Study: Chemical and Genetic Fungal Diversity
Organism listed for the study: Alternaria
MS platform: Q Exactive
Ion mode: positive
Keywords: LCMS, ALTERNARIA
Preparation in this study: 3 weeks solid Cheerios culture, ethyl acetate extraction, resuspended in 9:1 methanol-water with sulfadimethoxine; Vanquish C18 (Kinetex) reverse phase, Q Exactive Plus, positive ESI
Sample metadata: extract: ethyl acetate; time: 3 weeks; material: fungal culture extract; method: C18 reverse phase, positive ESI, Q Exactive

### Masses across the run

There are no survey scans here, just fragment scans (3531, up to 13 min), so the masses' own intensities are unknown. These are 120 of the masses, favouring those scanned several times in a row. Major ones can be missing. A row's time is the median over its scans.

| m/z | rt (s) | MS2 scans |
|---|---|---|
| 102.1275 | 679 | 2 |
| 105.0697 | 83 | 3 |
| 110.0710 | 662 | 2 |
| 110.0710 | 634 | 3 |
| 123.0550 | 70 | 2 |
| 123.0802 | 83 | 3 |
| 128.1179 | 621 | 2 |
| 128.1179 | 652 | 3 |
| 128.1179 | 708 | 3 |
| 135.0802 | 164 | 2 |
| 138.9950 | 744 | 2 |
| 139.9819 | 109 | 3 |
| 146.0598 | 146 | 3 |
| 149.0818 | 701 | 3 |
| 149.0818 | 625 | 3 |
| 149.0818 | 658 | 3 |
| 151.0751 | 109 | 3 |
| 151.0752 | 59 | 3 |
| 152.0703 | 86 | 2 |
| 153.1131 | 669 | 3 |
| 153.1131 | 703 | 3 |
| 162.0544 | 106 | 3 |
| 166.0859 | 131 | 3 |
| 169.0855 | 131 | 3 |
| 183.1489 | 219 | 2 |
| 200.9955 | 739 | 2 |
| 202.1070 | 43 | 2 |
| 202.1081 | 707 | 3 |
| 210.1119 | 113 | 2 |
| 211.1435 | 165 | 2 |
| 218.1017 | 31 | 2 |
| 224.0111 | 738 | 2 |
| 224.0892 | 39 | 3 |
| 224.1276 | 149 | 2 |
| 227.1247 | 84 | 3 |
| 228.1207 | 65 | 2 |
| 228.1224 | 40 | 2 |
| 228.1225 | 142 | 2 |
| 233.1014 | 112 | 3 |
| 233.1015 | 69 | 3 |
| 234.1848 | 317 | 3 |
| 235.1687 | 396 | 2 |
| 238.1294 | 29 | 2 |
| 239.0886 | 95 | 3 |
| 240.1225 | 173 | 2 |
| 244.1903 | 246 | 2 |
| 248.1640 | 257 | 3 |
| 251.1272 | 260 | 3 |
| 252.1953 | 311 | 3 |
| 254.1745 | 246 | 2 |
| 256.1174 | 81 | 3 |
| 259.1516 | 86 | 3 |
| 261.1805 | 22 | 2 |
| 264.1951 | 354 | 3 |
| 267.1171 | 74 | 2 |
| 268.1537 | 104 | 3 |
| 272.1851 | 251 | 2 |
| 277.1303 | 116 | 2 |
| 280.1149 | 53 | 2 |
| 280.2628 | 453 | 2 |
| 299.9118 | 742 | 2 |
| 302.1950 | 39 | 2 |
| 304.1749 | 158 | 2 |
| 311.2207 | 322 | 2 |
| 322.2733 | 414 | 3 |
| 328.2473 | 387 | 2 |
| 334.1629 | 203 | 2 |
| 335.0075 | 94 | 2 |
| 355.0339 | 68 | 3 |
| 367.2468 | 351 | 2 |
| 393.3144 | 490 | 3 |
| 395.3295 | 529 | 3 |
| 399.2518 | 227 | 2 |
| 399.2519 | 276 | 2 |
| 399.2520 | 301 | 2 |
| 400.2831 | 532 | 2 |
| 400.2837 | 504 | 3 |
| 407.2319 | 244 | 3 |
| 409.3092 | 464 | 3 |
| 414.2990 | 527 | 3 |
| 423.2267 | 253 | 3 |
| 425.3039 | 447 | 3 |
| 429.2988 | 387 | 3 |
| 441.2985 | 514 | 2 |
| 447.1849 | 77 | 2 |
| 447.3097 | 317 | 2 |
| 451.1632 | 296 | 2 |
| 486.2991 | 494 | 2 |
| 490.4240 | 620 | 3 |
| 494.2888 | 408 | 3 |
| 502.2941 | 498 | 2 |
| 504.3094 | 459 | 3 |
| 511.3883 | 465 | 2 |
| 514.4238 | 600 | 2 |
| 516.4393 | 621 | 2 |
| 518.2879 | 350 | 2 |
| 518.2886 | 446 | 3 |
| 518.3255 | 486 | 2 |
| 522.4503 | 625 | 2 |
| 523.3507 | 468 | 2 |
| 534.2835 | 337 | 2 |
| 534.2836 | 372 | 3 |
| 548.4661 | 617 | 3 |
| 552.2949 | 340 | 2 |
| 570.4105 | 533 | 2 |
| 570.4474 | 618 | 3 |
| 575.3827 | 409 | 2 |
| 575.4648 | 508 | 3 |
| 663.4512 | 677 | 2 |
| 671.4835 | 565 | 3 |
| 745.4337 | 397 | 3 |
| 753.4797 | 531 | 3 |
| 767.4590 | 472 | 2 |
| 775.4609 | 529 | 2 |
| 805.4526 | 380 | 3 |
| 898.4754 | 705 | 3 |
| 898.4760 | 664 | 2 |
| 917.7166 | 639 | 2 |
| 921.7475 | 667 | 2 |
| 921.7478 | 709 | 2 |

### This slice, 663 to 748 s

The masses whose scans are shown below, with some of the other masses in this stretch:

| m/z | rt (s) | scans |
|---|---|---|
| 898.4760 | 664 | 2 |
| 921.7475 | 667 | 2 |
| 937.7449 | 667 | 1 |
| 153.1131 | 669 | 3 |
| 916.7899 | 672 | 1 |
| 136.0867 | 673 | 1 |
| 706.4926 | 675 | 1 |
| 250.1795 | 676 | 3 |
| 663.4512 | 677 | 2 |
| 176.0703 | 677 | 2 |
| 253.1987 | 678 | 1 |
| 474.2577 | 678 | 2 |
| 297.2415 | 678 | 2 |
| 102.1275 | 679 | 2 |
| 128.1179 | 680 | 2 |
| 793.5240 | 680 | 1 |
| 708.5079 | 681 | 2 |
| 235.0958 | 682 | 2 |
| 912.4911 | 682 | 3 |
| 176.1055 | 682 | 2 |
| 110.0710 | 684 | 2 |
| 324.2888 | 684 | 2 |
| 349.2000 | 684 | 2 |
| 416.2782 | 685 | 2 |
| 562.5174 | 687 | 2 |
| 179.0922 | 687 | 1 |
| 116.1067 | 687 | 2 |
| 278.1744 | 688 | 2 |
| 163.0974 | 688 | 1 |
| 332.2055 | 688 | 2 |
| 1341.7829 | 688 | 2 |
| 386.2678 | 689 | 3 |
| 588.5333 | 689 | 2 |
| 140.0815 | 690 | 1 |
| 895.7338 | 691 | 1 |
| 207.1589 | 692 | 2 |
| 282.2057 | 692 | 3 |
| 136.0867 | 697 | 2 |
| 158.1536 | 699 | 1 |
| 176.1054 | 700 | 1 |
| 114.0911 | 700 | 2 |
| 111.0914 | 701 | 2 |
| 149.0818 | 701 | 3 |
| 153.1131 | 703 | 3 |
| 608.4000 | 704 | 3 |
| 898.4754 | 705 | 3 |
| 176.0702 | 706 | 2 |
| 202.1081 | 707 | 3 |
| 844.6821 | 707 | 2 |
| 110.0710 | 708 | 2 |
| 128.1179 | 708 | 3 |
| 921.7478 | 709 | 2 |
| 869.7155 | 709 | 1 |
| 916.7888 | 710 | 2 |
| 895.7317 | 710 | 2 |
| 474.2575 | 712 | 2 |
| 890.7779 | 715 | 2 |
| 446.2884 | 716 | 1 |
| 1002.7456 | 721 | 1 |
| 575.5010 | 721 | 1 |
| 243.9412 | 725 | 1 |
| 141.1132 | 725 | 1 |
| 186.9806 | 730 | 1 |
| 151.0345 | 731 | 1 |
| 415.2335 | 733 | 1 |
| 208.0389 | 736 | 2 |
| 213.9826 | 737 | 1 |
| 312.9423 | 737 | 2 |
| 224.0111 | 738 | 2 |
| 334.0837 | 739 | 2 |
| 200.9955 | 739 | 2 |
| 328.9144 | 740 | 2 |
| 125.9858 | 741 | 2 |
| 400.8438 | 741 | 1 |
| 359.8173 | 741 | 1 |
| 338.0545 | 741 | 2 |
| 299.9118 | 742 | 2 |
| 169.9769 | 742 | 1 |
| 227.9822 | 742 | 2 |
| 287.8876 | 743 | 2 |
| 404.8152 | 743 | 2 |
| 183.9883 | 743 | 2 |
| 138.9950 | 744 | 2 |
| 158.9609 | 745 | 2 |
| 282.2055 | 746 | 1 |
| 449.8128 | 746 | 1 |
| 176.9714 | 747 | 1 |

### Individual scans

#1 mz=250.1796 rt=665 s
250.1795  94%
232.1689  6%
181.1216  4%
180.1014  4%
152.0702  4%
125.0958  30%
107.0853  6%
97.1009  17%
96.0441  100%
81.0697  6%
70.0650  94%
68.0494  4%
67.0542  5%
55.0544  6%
Tentatively 1-(2,3-dihydro-1H-pyrrol-1-yl)-2-methyldec-8-ene-1,3-dione, CC=CCCCCC(=O)C(C)C(=O)N1C=CCC1 (C15H23NO2, [M+H]+). Confidence 0.51. Class: Organooxygen compounds.
Chance of each structure for C15H23NO2 [M+H]+:
0.51 1-(2,3-dihydro-1H-pyrrol-1-yl)-2-methyldec-8-ene-1,3-dione, CC=CCCCCC(=O)C(C)C(=O)N1C=CCC1
0.49 other
Assigned peaks:
250.1795 C15H24NO2+ (precursor)
232.1689 C15H22NO+
181.1216 C11H17O2+
180.1014 C10H14NO2+
125.0958 C8H13O+
107.0853 C8H11+
97.1009 C7H13+
96.0441 C5H6NO+
81.0697 C6H9+
70.0650 C4H8N+
68.0494 C4H6N+
67.0542 C5H7+
55.0544 C4H7+

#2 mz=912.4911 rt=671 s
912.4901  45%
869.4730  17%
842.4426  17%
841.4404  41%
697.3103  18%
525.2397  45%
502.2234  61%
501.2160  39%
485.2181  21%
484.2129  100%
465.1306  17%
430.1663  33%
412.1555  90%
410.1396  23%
No confident match or formula.

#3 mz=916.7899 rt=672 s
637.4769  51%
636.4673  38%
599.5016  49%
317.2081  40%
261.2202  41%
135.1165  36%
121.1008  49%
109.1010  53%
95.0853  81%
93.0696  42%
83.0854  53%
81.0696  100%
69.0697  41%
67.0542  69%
Best ion formula, uncertain: C57H106NO7+.
Assigned peaks:
599.5016 C39H67O4+
261.2202 C18H29O+
135.1165 C10H15+
121.1008 C9H13+
109.1010 C8H13+
95.0853 C7H11+
93.0696 C7H9+
83.0854 C6H11+
81.0696 C6H9+
69.0697 C5H9+
67.0542 C5H7+

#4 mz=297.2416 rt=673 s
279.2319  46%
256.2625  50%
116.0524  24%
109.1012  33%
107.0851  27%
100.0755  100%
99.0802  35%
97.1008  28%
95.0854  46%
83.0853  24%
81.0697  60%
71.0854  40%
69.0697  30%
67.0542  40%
C18H33O3+; most likely C18H32O3 as [M+H]+. No structure assigned. Confidence 0.74.
Assigned peaks:
279.2319 C18H31O2+
109.1012 C8H13+
107.0851 C8H11+
99.0802 C6H11O+
97.1008 C7H13+
95.0854 C7H11+
83.0853 C6H11+
81.0697 C6H9+
71.0854 C5H11+
69.0697 C5H9+
67.0542 C5H7+

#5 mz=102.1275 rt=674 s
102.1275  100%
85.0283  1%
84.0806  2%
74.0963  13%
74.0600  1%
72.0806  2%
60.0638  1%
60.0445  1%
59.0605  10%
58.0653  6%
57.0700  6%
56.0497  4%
Tentatively Triethylamine, CCN(CC)CC (C6H15N, [M+H]+). Confidence 0.61. Class: Organonitrogen compounds.
Chance of each structure for C6H15N [M+H]+:
0.61 Triethylamine, CCN(CC)CC
0.04 N,N-dimethylbutylamine, CCCCN(C)C
0.03 hexylamine, CCCCCCN
0.32 other
Assigned peaks:
102.1275 C6H16N+ (precursor)
74.0963 C4H12N+
72.0806 C4H10N+
58.0653 C3H8N+
57.0700 C4H9+

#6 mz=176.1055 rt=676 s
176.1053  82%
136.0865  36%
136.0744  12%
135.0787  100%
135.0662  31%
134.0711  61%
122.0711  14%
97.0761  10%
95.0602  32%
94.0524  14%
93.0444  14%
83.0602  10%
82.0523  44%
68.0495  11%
Low-mass fragments fit 136.0865 C7H10N3+, 135.0662 C6H7N4+, 134.0711 C7H8N3+, 122.0711 C6H8N3+, 68.0495 C4H6N+.

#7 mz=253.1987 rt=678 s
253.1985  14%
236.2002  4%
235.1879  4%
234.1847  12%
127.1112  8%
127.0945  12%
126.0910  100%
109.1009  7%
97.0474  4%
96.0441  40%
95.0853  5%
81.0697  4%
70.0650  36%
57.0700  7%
Composition C15H26NO2+; not identified further. The selected precursor is its M+1 isotope peak. Confidence 0.98.

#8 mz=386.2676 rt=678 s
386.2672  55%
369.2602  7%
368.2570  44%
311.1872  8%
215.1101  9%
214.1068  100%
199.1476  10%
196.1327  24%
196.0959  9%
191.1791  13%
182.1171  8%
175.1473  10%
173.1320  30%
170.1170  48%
C24H36NO3+; most likely C24H35NO3 as [M+H]+. No structure assigned. Confidence 0.92.
Assigned peaks:
386.2672 C24H36NO3+ (precursor)
368.2570 C24H34NO2+
199.1476 C15H19+
196.1327 C11H18NO2+
196.0959 C10H14NO3+
191.1791 C14H23+
182.1171 C10H16NO2+
175.1473 C13H19+
173.1320 C13H17+
170.1170 C9H16NO2+

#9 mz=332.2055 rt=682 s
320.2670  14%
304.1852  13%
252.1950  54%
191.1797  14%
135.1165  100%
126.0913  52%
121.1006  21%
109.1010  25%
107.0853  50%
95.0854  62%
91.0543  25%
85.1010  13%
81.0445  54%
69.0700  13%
Best ion formula, uncertain: C16H30NO6+. A better scan would help confirm this. Confidence 0.88.
Assigned peaks:
252.1950 C15H26NO2+
191.1797 C14H23+
135.1165 C10H15+
121.1006 C9H13+
109.1010 C8H13+
107.0853 C8H11+
95.0854 C7H11+
91.0543 C7H7+
85.1010 C6H13+
69.0700 C5H9+

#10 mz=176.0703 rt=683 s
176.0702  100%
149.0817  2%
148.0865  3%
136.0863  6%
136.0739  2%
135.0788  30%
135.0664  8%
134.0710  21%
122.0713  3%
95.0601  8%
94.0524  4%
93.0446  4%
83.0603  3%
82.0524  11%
Composition C10H10NO2+; not identified further. This ion alone may not settle the call.

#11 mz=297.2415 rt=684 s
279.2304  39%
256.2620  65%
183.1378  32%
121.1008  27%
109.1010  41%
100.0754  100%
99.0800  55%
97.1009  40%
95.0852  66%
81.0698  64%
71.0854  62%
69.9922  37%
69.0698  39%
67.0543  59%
Neutral losses: H2O to 279.2304. Low-mass fragments fit 121.1008 C9H13+, 109.1010 C8H13+, 99.0800 C6H11O+, 97.1009 C7H13+, 95.0852 C7H11+, 81.0698 C6H9+, 71.0854 C5H11+, 69.0698 C5H9+, 67.0543 C5H7+.

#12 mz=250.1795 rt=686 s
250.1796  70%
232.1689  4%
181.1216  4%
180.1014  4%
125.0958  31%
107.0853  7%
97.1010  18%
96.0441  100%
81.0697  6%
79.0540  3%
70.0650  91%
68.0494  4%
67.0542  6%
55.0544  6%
Tentatively 1-(2,3-dihydro-1H-pyrrol-1-yl)-2-methyldec-8-ene-1,3-dione, CC=CCCCCC(=O)C(C)C(=O)N1C=CCC1 (C15H23NO2, [M+H]+). Confidence 0.51. Class: Organooxygen compounds.
Chance of each structure for C15H23NO2 [M+H]+:
0.51 1-(2,3-dihydro-1H-pyrrol-1-yl)-2-methyldec-8-ene-1,3-dione, CC=CCCCCC(=O)C(C)C(=O)N1C=CCC1
0.49 other
Assigned peaks:
250.1796 C15H24NO2+ (precursor)
232.1689 C15H22NO+
181.1216 C11H17O2+
125.0958 C8H13O+
107.0853 C8H11+
97.1010 C7H13+
96.0441 C5H6NO+
81.0697 C6H9+
70.0650 C4H8N+
67.0542 C5H7+
55.0544 C4H7+

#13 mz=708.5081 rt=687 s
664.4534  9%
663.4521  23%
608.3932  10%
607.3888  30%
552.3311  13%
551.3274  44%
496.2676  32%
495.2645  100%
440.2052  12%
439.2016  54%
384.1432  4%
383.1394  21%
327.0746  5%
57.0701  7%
Neutral losses: C2H7N to 663.4521. Low-mass fragments fit 57.0701 C4H9+. Ranked ion formulas (unconfirmed): C46H66N3O3+, score 0.32.

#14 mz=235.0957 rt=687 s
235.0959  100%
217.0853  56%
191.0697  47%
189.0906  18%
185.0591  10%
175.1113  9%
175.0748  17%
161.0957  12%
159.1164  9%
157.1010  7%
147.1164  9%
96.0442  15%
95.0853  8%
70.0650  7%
Ion C13H15O4+; neutral C13H14O4, RDBE 7; structure open.
Assigned peaks:
235.0959 C13H15O4+ (precursor)
217.0853 C13H13O3+
191.0697 C11H11O3+
189.0906 C12H13O2+
185.0591 C12H9O2+
175.0748 C11H11O2+
161.0957 C11H13O+
157.1010 C12H13+
147.1164 C11H15+
95.0853 C7H11+

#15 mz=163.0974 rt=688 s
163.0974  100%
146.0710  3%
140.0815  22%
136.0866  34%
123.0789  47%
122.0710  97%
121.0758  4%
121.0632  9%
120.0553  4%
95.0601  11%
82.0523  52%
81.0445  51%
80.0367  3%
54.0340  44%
Composition C8H11N4+; not identified further. Confidence 1.00.
Assigned peaks:
163.0974 C8H11N4+ (precursor)
136.0866 C7H10N3+
123.0789 C6H9N3+•
122.0710 C6H8N3+
95.0601 C5H7N2+
81.0445 C4H5N2+
54.0340 C3H4N+

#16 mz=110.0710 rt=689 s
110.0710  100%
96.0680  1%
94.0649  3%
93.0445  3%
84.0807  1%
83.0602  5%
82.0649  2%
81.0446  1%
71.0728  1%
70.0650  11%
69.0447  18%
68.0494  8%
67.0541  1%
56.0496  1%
Composition C5H8N3+; not identified further. Confidence 1.00.
Assigned peaks:
110.0710 C5H8N3+ (precursor)
93.0445 C5H5N2+
83.0602 C4H7N2+
81.0446 C4H5N2+
70.0650 C4H8N+
69.0447 C3H5N2+
68.0494 C4H6N+
56.0496 C3H6N+

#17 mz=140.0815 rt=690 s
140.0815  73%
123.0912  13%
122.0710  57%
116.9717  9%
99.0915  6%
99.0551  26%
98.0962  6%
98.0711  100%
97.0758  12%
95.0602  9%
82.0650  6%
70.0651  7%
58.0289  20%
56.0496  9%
Composition C6H10N3O+; not identified further. Confidence 0.99.
Assigned peaks:
140.0815 C6H10N3O+ (precursor)
122.0710 C6H8N3+
99.0551 C4H7N2O+
98.0711 C4H8N3+
97.0758 C5H9N2+
95.0602 C5H7N2+
82.0650 C5H8N+
70.0651 C4H8N+
58.0289 C2H4NO+
56.0496 C3H6N+

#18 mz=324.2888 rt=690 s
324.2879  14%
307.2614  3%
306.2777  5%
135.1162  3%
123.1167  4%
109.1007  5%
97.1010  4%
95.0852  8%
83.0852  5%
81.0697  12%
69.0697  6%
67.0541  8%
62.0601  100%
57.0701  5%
[M+H]+ of NAE 18:2, C20H37NO2. Confidence 0.97.
Assigned peaks:
324.2879 C20H38NO2+ (precursor)
306.2777 C20H36NO+
123.1167 C9H15+
109.1007 C8H13+
97.1010 C7H13+
95.0852 C7H11+
83.0852 C6H11+
81.0697 C6H9+
69.0697 C5H9+
67.0541 C5H7+
62.0601 C2H8NO+
57.0701 C4H9+

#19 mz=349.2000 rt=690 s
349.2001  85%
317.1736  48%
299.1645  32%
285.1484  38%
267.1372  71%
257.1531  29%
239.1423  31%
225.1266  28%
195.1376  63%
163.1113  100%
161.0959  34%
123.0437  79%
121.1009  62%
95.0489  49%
Composition C20H29O5+; not identified further. Confidence 0.99.
Assigned peaks:
349.2001 C20H29O5+ (precursor)
317.1736 C19H25O4+
285.1484 C18H21O3+
267.1372 C18H19O2+
257.1531 C17H21O2+
239.1423 C17H19O+
195.1376 C12H19O2+
163.1113 C11H15O+
161.0959 C11H13O+
123.0437 C7H7O2+
121.1009 C9H13+
95.0489 C6H7O+

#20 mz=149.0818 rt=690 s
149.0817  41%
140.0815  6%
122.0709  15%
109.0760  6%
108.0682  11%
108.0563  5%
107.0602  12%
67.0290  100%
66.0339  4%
Composition C7H9N4+; not identified further. Confidence 1.00.
Assigned peaks:
149.0817 C7H9N4+ (precursor)
122.0709 C6H8N3+
109.0760 C6H9N2+
108.0682 C6H8N2+•
108.0563 C5H6N3+
107.0602 C6H7N2+
67.0290 C3H3N2+
66.0339 C4H4N+

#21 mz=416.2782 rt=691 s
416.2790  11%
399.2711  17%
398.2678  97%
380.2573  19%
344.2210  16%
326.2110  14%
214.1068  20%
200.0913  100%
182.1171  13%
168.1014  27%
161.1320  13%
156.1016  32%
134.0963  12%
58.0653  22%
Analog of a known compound (CCC(C)c1c(O)c(C(=O)C2C3C(C)CC(C)CC3C=CC2C2(C)OC2C)c(O)n1C); mass difference -14.0157, -CH2. That gives C25H37NO4 ([M+H]+). Likely change: one CH2 fewer (demethylated form or lower homolog). The formula is firmer than the structure.
Assigned peaks:
416.2790 C25H38NO4+ (precursor)
398.2678 C25H36NO3+
380.2573 C25H34NO2+
344.2210 C21H30NO3+
326.2110 C21H28NO2+
214.1068 C10H16NO4+
200.0913 C9H14NO4+
182.1171 C10H16NO2+
168.1014 C9H14NO2+
161.1320 C12H17+
156.1016 C8H14NO2+

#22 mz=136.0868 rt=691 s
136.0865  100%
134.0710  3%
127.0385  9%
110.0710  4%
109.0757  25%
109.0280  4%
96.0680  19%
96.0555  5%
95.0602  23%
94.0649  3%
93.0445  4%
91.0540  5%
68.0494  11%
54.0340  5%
Composition C7H10N3+; not identified further. Confidence 1.00.
Assigned peaks:
136.0865 C7H10N3+ (precursor)
110.0710 C5H8N3+
109.0757 C6H9N2+
96.0555 C4H6N3+
95.0602 C5H7N2+
94.0649 C6H8N+
93.0445 C5H5N2+
68.0494 C4H6N+
54.0340 C3H4N+

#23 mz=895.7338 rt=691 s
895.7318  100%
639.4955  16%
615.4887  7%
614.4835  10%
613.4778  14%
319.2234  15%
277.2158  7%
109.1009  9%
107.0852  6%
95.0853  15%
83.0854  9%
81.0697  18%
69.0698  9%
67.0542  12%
Best ion formula, uncertain: C55H100NaO7+.
Assigned peaks:
895.7318 C55H100NaO7+ (precursor)
639.4955 C39H68NaO5+
613.4778 C37H66NaO5+
319.2234 C18H32NaO3+
277.2158 C18H29O2+
109.1009 C8H13+
107.0852 C8H11+
95.0853 C7H11+
83.0854 C6H11+
81.0697 C6H9+
69.0698 C5H9+
67.0542 C5H7+

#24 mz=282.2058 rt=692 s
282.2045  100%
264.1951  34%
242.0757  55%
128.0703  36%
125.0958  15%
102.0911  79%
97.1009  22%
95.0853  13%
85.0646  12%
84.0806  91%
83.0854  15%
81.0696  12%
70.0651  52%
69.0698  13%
Composition C16H28NO3+; not identified further. Confidence 1.00.
Assigned peaks:
282.2045 C16H28NO3+ (precursor)
264.1951 C16H26NO2+
128.0703 C6H10NO2+
125.0958 C8H13O+
102.0911 C5H12NO+
97.1009 C7H13+
95.0853 C7H11+
85.0646 C5H9O+
84.0806 C5H10N+
83.0854 C6H11+
81.0696 C6H9+
70.0651 C4H8N+
69.0698 C5H9+

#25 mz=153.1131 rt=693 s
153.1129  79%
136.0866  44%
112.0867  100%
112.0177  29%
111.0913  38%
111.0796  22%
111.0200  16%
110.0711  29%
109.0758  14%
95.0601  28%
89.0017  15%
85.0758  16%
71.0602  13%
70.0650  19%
Composition C7H13N4+; not identified further. Confidence 1.00.
Assigned peaks:
153.1129 C7H13N4+ (precursor)
136.0866 C7H10N3+
112.0867 C5H10N3+
111.0913 C6H11N2+
110.0711 C5H8N3+
109.0758 C6H9N2+
95.0601 C5H7N2+
85.0758 C4H9N2+
71.0602 C3H7N2+
70.0650 C4H8N+

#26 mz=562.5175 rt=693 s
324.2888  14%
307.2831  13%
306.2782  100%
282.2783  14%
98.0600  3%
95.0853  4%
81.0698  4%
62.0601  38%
C36H68NO3+; most likely C36H67NO3 as [M+H]+. No structure assigned. Confidence 0.78. Class: Fatty Acyls.
Chance of each structure for C36H67NO3 [M+H]+:
0.15 CCCCCC=CCC=CCCCCCCCC(=O)NCCOC(=O)CCCCCCCCCCCCCCC (in silico)
0.07 N-hexadecanoyl-N-(2-hydroxyethyl)octadeca-9,12-dienamide, CCCCCC=CCC=CCCCCCCCC(=O)N(CCO)C(=O)CCCCCCCCCCCCCCC
0.06 2-(hexadecanoylamino)ethyl (9Z,12Z)-octadeca-9,12-dienoate, CCCCCC=CCC=CCCCCCCCC(=O)OCCNC(=O)CCCCCCCCCCCCCCC
0.72 other
Assigned peaks:
324.2888 C20H38NO2+
306.2782 C20H36NO+
282.2783 C18H36NO+
95.0853 C7H11+
81.0698 C6H9+
62.0601 C2H8NO+

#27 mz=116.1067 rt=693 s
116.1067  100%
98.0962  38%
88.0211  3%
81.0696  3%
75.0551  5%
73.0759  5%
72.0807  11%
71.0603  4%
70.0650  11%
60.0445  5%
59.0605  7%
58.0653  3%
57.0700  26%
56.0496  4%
Composition C6H14NO+; not identified further. Possibly formed in the source. Confidence 1.00.
Assigned peaks:
116.1067 C6H14NO+ (precursor)
98.0962 C6H12N+
81.0696 C6H9+
72.0807 C4H10N+
70.0650 C4H8N+
60.0445 C2H6NO+
58.0653 C3H8N+
57.0700 C4H9+
56.0496 C3H6N+

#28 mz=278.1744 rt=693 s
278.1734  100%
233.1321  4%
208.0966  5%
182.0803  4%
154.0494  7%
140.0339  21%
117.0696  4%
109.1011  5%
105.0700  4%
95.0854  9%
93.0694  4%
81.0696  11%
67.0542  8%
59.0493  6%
C16H24NO3+; most likely C16H23NO3 as [M+H]+. No structure assigned. Confidence 0.98.
Chance of each structure for C16H23NO3 [M+H]+:
0.18 Cordypyridone B, C=CC1(C)CC(C)CC(C)C1c1c(O)ccn(O)c1=O
0.08 CC1CC(C)C2c3c(ccn(O)c3=O)OC(C)C2(C)C1
0.04 Asperpyridone A, COn1ccc2c(c1=O)C1C(C)CC(C)CC1C(C)O2
0.04 Hypocrellutin A, CC1CC(C)C2c3c(ccn(O)c3=O)OC(C)(C1)C2C
0.03 Methyl pyridoxatin, C=CC1CC(C)CC(C)C1c1c(O)ccn(OC)c1=O
0.63 other
Assigned peaks:
278.1734 C16H24NO3+ (precursor)
208.0966 C11H14NO3+
182.0803 C9H12NO3+
154.0494 C7H8NO3+
140.0339 C6H6NO3+
117.0696 C9H9+
109.1011 C8H13+
105.0700 C8H9+
95.0854 C7H11+
93.0694 C7H9+
81.0696 C6H9+
67.0542 C5H7+
59.0493 C3H7O+

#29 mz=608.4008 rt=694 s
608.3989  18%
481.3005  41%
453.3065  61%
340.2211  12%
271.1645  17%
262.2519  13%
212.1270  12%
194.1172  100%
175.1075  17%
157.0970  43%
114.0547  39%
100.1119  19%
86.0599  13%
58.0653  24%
C31H54N5O7+; most likely C31H53N5O7 as [M+H]+. No structure assigned. Confidence 0.99. Class: Peptidomimetics.
Chance of each structure for C31H53N5O7 [M+H]+:
0.07 CCC(C)C1NC(=O)C2CCCN2C(=O)C(C(C)CC)OC(=O)CCNC(=O)C(C)N(C)C(=O)C(C(C)CC)N(C)C1=O
0.06 CCC(C)C1N=C(O)C2CCCN2C(=O)C(CC(C)C)OC(=O)CCN=C(O)C(C)N(C)C(=O)C(C(C)CC)N(C)C1=O
0.87 other
Assigned peaks:
608.3989 C31H54N5O7+ (precursor)
481.3005 C24H41N4O6+
453.3065 C23H41N4O5+
340.2211 C17H30N3O4+
271.1645 C13H23N2O4+
262.2519 C18H32N+
212.1270 C11H18NO3+
194.1172 C11H16NO2+
175.1075 C7H15N2O3+
157.0970 C7H13N2O2+
114.0547 C5H8NO2+
100.1119 C6H14N+
86.0599 C4H8NO+
58.0653 C3H8N+

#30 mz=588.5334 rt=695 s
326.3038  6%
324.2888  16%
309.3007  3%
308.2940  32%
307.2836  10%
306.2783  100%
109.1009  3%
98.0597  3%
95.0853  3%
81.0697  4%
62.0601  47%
C38H70NO3+; most likely C38H69NO3 as [M+H]+. No structure assigned. Confidence 0.92. Class: Fatty Acyls.
Chance of each structure for C38H69NO3 [M+H]+:
0.19 CCCCCC=CCC=CCCCCCCCC(=O)NCCOC(=O)CCCCCCCC=CCCCCCCCC (in silico)
0.81 other
Assigned peaks:
326.3038 C20H40NO2+
324.2888 C20H38NO2+
308.2940 C20H38NO+
306.2783 C20H36NO+
81.0697 C6H9+
62.0601 C2H8NO+

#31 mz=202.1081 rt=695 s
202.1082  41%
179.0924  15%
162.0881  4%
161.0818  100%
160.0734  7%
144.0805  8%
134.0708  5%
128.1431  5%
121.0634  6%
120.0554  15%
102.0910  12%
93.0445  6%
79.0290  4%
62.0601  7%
Composition C10H12N5+; not identified further. Confidence 1.00.
Assigned peaks:
202.1082 C10H12N5+ (precursor)
161.0818 C8H9N4+
134.0708 C7H8N3+
120.0554 C6H6N3+
93.0445 C5H5N2+
79.0290 C4H3N2+

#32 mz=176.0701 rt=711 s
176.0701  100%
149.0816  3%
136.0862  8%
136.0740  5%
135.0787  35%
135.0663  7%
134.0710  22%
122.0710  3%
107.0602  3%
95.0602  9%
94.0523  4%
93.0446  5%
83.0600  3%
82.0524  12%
Composition C10H10NO2+; not identified further. This ion alone may not settle the call.

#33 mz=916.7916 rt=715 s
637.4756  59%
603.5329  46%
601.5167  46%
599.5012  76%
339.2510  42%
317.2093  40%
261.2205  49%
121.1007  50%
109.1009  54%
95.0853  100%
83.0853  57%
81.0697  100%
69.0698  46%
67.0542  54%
Composition C57H106NO7+; not identified further. Confidence 0.91. Class: Glycerolipids.
Assigned peaks:
603.5329 C39H71O4+
601.5167 C39H69O4+
599.5012 C39H67O4+
339.2510 C20H35O4+
317.2093 C20H29O3+
261.2205 C18H29O+
121.1007 C9H13+
109.1009 C8H13+
95.0853 C7H11+
83.0853 C6H11+
81.0697 C6H9+
69.0698 C5H9+
67.0542 C5H7+

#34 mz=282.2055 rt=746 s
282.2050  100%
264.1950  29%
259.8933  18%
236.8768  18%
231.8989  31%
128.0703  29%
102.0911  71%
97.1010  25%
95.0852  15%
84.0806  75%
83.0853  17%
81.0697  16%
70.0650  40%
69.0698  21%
Tentatively CC=CCCCCC(=O)C(C)C(=O)N1CCCC1CO or a related isomer (C16H27NO3, [M+H]+). Confidence 0.66. Class: Pyrrolidines.
Chance of each structure for C16H27NO3 [M+H]+:
0.20 CC=CCCCCC(=O)C(C)C(=O)N1CCCC1CO
0.80 other
Assigned peaks:
282.2050 C16H28NO3+ (precursor)
264.1950 C16H26NO2+
128.0703 C6H10NO2+
102.0911 C5H12NO+
97.1010 C7H13+
95.0852 C7H11+
84.0806 C5H10N+
83.0853 C6H11+
81.0697 C6H9+
70.0650 C4H8N+
69.0698 C5H9+

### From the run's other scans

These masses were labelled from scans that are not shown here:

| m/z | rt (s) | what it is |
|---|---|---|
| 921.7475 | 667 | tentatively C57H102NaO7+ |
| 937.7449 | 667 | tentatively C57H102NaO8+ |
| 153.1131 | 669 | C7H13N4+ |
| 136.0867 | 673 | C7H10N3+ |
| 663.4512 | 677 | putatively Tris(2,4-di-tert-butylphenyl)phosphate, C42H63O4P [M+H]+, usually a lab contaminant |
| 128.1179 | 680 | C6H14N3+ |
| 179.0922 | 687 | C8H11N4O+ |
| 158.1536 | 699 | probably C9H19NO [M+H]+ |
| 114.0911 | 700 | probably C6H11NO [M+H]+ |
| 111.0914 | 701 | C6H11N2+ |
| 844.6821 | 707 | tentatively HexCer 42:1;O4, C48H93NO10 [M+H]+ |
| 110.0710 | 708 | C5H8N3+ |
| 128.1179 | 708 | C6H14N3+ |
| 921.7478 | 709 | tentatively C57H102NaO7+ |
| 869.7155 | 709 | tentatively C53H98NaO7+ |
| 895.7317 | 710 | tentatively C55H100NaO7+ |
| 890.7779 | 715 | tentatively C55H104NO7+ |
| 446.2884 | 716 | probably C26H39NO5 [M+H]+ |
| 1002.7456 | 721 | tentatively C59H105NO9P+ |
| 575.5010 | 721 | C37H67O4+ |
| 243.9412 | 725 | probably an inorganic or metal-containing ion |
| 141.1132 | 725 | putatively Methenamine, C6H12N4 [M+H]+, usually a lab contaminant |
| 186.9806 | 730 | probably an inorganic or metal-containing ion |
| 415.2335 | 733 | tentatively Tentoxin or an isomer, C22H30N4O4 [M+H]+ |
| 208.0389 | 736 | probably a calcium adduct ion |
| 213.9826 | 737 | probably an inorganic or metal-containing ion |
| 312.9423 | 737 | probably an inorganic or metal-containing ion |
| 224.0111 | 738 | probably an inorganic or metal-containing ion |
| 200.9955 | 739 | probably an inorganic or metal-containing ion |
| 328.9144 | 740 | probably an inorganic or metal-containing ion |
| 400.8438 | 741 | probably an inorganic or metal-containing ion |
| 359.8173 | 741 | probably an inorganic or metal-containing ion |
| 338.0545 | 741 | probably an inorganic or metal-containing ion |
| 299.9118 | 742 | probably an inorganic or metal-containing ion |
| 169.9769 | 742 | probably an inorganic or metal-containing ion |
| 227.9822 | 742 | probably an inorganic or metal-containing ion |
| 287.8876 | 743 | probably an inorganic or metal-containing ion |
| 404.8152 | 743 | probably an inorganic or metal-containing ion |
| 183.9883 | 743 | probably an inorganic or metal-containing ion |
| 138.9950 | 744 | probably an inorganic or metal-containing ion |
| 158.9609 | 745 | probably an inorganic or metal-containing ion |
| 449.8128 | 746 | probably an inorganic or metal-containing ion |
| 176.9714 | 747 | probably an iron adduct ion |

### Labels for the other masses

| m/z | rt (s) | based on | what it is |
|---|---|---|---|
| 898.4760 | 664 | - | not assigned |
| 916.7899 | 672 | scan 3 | tentatively C57H106NO7+ |
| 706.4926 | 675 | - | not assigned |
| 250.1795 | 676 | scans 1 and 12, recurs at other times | tentatively 1-(2,3-dihydro-1H-pyrrol-1-yl)-2-methyldec-8-ene-1,3-dione, C15H23NO2 [M+H]+ (perhaps background, or a peak's tail) |
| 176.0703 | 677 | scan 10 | probably C10H10NO2+ |
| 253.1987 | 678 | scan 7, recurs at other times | perhaps an isotope peak of C15H26NO2+ (perhaps background, or a peak's tail) |
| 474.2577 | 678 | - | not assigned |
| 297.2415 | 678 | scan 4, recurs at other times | probably C18H32O3 [M+H]+ (perhaps background, or a peak's tail) |
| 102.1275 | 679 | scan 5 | tentatively Triethylamine, C6H15N [M+H]+, usually a lab contaminant |
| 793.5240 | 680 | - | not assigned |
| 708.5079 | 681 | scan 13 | not assigned |
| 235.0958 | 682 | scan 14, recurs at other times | C13H15O4+ (perhaps background, or a peak's tail) |
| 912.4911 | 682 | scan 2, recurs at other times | not assigned (perhaps background, or a peak's tail) |
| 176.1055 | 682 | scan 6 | not assigned |
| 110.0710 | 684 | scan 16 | C5H8N3+ |
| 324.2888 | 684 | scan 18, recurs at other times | NAE 18:2, C20H37NO2 [M+H]+ (perhaps background, or a peak's tail) |
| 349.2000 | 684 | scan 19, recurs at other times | C20H29O5+ (perhaps background, or a peak's tail) |
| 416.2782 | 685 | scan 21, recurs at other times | probably C25H37NO4 [M+H]+ (perhaps background, or a peak's tail) |
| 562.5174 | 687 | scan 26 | probably C36H67NO3 [M+H]+ |
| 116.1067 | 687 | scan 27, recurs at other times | C6H14NO+ (perhaps background, or a peak's tail) |
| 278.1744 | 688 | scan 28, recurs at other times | probably C16H23NO3 [M+H]+ (perhaps background, or a peak's tail) |
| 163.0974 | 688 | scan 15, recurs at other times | C8H11N4+ (perhaps background, or a peak's tail) |
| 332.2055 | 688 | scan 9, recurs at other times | tentatively C16H30NO6+ (perhaps background, or a peak's tail) |
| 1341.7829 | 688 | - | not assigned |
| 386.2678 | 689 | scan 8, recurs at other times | probably C24H35NO3 [M+H]+ (perhaps background, or a peak's tail) |
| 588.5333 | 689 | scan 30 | probably C38H69NO3 [M+H]+ |
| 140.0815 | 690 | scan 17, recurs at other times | C6H10N3O+ (perhaps background, or a peak's tail) |
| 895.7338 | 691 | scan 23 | tentatively C55H100NaO7+ |
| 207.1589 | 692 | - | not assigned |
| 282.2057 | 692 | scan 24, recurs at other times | C16H28NO3+ (perhaps background, or a peak's tail) |
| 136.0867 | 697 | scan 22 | C7H10N3+ |
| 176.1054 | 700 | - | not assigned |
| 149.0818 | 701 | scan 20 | C7H9N4+ |
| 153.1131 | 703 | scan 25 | C7H13N4+ |
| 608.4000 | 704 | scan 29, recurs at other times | probably C31H53N5O7 [M+H]+ (perhaps background, or a peak's tail) |
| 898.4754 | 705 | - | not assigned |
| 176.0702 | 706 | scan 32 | probably C10H10NO2+ |
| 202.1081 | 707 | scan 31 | C10H12N5+ |
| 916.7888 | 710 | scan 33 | C57H106NO7+ |
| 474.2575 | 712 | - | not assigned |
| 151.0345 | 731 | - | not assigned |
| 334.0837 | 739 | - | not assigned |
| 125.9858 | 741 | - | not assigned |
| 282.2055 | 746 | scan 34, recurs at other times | tentatively CC=CCCCCC(=O)C(C)C(=O)N1CCCC1CO or an isomer, C16H27NO3 [M+H]+ (perhaps background, or a peak's tail) |